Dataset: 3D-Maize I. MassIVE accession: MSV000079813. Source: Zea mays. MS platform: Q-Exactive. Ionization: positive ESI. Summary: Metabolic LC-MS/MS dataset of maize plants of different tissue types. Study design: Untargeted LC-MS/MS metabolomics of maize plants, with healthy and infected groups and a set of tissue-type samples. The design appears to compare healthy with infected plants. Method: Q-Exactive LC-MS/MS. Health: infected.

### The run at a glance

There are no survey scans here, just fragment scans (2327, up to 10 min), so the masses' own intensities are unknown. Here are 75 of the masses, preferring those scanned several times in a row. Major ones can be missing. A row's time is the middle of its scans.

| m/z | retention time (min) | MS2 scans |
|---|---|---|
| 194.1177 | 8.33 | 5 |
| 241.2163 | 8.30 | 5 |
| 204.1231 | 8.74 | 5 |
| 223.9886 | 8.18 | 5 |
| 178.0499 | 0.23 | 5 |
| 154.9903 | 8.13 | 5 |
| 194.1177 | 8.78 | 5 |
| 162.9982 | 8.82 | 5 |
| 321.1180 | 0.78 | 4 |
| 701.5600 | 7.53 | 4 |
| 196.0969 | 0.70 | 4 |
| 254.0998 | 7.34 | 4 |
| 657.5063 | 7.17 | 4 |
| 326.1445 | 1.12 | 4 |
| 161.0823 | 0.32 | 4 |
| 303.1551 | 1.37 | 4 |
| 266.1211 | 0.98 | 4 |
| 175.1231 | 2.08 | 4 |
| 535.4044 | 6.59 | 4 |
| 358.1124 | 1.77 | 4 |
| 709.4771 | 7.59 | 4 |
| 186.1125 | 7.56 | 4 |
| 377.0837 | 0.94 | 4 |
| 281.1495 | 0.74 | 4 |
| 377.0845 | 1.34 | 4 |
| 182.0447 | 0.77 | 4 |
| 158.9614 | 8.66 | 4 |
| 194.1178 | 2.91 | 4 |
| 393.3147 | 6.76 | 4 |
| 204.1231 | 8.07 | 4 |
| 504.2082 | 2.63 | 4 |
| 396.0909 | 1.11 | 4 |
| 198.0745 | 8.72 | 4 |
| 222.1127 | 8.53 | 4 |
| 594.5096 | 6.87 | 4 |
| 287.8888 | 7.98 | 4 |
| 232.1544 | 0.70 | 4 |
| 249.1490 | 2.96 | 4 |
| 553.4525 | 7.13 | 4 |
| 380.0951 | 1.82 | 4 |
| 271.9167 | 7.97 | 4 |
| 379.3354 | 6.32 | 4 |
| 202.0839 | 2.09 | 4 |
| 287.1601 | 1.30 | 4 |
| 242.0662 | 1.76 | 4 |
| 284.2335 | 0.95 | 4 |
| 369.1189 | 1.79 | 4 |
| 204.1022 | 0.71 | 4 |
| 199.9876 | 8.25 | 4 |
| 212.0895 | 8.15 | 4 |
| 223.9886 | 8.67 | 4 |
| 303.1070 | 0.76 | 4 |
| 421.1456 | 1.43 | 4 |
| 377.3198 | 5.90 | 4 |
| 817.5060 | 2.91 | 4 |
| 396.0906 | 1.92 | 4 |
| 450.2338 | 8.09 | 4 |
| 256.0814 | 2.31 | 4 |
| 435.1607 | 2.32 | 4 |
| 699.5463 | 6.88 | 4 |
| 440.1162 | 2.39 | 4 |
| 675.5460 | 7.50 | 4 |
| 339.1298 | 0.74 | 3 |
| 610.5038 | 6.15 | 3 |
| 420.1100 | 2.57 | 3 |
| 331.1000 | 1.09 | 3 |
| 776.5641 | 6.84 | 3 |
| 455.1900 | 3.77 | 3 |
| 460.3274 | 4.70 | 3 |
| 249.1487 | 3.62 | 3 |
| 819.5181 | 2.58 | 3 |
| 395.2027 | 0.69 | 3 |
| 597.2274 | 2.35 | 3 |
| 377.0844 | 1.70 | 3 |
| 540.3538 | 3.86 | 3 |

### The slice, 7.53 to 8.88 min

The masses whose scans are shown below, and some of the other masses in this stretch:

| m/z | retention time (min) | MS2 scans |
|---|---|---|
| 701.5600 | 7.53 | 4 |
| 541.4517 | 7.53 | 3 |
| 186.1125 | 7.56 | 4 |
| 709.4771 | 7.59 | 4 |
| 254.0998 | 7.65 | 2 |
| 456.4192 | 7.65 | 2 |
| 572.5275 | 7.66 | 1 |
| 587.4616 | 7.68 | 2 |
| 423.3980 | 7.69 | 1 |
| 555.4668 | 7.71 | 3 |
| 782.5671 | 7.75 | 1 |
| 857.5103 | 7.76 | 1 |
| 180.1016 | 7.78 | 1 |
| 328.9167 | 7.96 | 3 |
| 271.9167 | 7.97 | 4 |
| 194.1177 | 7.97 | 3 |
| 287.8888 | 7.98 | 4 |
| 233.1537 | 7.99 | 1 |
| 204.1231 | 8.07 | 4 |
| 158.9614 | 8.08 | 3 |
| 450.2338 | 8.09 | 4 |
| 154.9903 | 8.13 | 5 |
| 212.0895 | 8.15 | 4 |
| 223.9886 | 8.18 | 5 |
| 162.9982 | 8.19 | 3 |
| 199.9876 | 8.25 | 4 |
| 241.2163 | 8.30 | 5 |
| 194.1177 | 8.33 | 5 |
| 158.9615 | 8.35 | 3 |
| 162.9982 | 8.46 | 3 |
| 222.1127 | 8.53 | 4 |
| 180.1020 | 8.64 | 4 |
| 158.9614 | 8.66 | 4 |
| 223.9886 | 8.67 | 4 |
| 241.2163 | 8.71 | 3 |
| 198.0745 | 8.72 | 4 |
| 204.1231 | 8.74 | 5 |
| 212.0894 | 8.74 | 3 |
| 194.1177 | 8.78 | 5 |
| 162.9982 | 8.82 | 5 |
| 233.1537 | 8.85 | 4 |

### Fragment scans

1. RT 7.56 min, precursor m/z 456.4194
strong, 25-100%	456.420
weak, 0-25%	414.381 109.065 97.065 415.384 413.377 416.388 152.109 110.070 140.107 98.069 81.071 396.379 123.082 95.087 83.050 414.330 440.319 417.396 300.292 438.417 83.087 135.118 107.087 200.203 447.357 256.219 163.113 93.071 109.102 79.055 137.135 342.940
Tentative composition C31H54NO+.

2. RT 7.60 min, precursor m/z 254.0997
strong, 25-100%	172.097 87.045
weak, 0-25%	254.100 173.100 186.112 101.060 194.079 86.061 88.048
[M+Na]+ of C10H17NO5; best candidate, uncertain: 2-[acetyl(2-acetyloxyethyl)amino]ethyl acetate, CC(=O)OCCN(CCOC(C)=O)C(C)=O. (p = 0.65). Class: Carboxylic acids and derivatives.
Ranked candidates for C10H17NO5 [M+Na]+:
  2-[acetyl(2-acetyloxyethyl)amino]ethyl acetate, CC(=O)OCCN(CCOC(C)=O)C(C)=O: 0.65
  other: 0.35
Peak assignments:
  87.045 = C4H7O2+ (loss of C6H10NNaO3)
  101.060 = C5H9O2+ (loss of C5H8NNaO3)
  172.097 = C8H14NO3+ (loss of C2H3NaO2)
  186.112 = C9H16NO3+ (loss of CHNaO2)
  194.079 = C8H13NNaO3+ (loss of C2H4O2)
  254.100 = C10H17NNaO5+ precursor

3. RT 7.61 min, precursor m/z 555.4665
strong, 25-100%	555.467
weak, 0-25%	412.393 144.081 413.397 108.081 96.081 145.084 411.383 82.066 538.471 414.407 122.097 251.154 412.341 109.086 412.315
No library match. No confident formula. Low-mass fragments fit 144.081 C10H10N+, 108.081 C7H10N+, 96.081 C6H10N+, 82.066 C5H8N+.

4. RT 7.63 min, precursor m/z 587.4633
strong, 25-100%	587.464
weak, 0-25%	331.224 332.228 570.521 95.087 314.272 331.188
Tentative composition C35H64NaO5+. This scan alone may not settle the call. (p = 0.74).
Peak assignments:
  331.188 = C18H28NaO4+
  331.224 = C19H32NaO3+
  587.464 = C35H64NaO5+ precursor

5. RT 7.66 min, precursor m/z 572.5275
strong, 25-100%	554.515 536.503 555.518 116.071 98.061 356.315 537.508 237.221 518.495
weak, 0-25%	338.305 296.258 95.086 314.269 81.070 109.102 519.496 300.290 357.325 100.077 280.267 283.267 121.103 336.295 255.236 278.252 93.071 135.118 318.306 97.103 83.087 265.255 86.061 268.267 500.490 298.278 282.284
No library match. No confident formula. Low-mass fragments fit 116.071 C5H10NO2+, 109.102 C8H13+, 98.061 C5H8NO+, 95.086 C7H11+, 81.070 C6H9+.

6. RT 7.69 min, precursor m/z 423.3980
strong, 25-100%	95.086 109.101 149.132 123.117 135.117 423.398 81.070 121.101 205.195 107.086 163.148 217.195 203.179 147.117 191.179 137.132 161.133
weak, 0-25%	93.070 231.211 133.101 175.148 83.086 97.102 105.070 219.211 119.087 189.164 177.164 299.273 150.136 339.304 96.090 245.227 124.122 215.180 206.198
Ion formula C31H51+; adduct and structure open. (p = 0.92).
Peak assignments:
  81.070 = C6H9+
  83.086 = C6H11+
  93.070 = C7H9+
  95.086 = C7H11+
  97.102 = C7H13+
  105.070 = C8H9+
  107.086 = C8H11+
  109.101 = C8H13+
  121.101 = C9H13+
  123.117 = C9H15+
  133.101 = C10H13+
  135.117 = C10H15+
  137.132 = C10H17+
  147.117 = C11H15+
  149.132 = C11H17+
  161.133 = C12H17+
  163.148 = C12H19+
  175.148 = C13H19+
  177.164 = C13H21+
  189.164 = C14H21+
  191.179 = C14H23+
  203.179 = C15H23+
  205.195 = C15H25+
  215.180 = C16H23+
  217.195 = C16H25+
  219.211 = C16H27+
  231.211 = C17H27+ (loss of C14H24)
  245.227 = C18H29+ (loss of C13H22)
  299.273 = C22H35+ (loss of C9H16)
  423.398 = C31H51+ precursor

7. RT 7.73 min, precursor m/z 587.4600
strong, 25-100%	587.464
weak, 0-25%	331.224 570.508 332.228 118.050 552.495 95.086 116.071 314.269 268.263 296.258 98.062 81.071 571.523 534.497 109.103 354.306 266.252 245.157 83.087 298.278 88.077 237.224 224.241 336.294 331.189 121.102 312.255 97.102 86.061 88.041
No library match. No confident formula. Low-mass fragments fit 118.050 C4H8NO3+, 116.071 C5H10NO2+, 95.086 C7H11+.

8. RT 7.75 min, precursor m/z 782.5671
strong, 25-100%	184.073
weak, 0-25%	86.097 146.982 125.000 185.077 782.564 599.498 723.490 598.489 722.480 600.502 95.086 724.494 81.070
Ion formula C42H82NNaO8P+; adduct and structure open. (p = 0.95). Class: Glycerophospholipids.
Peak assignments:
  86.097 = C5H12N+
  146.982 = C2H5NaO4P+
  782.564 = C42H82NNaO8P+ precursor

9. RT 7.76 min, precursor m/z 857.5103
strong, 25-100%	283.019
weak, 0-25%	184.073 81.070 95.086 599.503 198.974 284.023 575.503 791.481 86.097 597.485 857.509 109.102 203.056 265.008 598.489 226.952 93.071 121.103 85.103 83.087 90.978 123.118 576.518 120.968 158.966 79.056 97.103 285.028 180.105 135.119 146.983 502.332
C43H79NaO13P+; most likely C43H79O13P as [M+Na]+. No structure assigned. (p = 0.93). Class: Glycerophospholipids.
Peak assignments:
  81.070 = C6H9+
  95.086 = C7H11+
  109.102 = C8H13+
  203.056 = C8H11O6+
  283.019 = C6H13NaO9P+
  857.509 = C43H79NaO13P+ precursor

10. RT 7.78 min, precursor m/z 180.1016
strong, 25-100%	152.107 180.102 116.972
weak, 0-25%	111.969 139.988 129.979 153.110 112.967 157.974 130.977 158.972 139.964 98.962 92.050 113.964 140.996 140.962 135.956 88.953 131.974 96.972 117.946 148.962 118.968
Ion formula C10H14NO2+; adduct and structure open. This scan alone may not settle the call.

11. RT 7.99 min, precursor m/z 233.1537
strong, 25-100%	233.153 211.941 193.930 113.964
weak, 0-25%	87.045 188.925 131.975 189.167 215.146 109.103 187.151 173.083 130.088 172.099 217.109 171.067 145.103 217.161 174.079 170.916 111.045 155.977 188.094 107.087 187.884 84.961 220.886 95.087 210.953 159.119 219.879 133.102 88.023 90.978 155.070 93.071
Tentative composition C15H21O2+.

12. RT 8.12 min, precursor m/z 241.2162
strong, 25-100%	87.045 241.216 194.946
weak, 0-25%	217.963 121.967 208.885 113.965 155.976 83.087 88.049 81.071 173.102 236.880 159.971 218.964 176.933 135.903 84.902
Tentative composition C15H29O2+. (p = 0.73).
Peak assignments:
  81.071 = C6H9+ (loss of C9H20O2)
  87.045 = C4H7O2+ (loss of C11H22)
  241.216 = C15H29O2+ precursor

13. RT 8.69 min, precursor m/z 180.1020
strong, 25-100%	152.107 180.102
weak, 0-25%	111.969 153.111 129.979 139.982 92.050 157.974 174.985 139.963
Tentative composition C10H14NO2+. The call may need more than this one scan. (p = 0.60).
Ranked candidates for C10H13NO2 [M+H]+:
  fusaric acid, CCCCc1ccc(C(=O)O)nc1: 0.52
  other: 0.48
Peak assignments:
  152.107 = C9H14NO+ (loss of CO)
  180.102 = C10H14NO2+ precursor

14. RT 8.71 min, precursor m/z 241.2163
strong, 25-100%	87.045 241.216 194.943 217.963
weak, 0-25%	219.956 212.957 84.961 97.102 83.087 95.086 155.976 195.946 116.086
C15H29O2+; most likely C15H28O2 as [M+H]+. No structure assigned.

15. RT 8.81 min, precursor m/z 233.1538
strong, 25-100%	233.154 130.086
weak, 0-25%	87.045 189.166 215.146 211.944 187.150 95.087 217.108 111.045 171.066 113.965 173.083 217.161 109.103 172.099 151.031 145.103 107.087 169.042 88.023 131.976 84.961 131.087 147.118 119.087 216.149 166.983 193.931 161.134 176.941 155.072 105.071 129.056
C15H21O2+; most likely C15H20O2 as [M+H]+. No structure assigned.

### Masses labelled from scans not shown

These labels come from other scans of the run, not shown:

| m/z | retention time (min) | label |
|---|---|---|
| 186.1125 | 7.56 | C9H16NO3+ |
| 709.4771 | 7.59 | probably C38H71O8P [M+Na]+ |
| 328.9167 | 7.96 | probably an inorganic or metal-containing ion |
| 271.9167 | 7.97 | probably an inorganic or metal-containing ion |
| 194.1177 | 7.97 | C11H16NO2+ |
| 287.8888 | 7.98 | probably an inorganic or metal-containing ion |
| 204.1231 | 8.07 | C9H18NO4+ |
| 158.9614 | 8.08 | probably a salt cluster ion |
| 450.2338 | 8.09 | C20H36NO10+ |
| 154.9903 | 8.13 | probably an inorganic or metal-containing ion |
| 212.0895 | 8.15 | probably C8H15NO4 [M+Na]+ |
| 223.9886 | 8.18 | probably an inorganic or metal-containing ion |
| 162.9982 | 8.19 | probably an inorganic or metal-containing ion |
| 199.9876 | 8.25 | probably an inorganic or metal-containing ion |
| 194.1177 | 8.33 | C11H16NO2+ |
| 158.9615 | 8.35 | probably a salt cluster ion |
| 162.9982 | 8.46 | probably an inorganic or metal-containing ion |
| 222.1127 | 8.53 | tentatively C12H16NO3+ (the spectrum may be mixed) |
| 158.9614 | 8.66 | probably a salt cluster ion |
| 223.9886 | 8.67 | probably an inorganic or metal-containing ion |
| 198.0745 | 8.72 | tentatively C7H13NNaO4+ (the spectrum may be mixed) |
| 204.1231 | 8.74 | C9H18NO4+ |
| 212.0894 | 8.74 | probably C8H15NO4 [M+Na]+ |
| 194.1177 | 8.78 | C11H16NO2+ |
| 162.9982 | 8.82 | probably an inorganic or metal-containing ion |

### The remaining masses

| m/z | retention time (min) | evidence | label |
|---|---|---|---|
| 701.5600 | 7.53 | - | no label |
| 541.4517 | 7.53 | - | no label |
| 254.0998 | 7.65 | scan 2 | tentatively 2-[acetyl(2-acetyloxyethyl)amino]ethyl acetate, C10H17NO5 [M+Na]+, usually a lab contaminant |
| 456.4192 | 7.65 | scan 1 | tentatively C31H54NO+ |
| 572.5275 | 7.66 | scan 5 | no label |
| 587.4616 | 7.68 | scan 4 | tentatively C35H64NaO5+ |
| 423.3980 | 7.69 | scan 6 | C31H51+ |
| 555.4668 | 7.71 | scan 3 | no label |
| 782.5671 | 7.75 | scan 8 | C42H82NNaO8P+ |
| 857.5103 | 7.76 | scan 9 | probably C43H79O13P [M+Na]+ |
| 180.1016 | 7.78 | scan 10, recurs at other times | probably C10H14NO2+ (perhaps background, or a peak's tail) |
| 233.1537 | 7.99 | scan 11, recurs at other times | tentatively C15H21O2+ (perhaps background, or a peak's tail) |
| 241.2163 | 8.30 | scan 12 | tentatively C15H29O2+ |
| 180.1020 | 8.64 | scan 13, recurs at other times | tentatively C10H14NO2+ (perhaps background, or a peak's tail) |
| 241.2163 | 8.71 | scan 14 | probably C15H28O2 [M+H]+ |
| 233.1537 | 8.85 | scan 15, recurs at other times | probably C15H20O2 [M+H]+ (perhaps background, or a peak's tail) |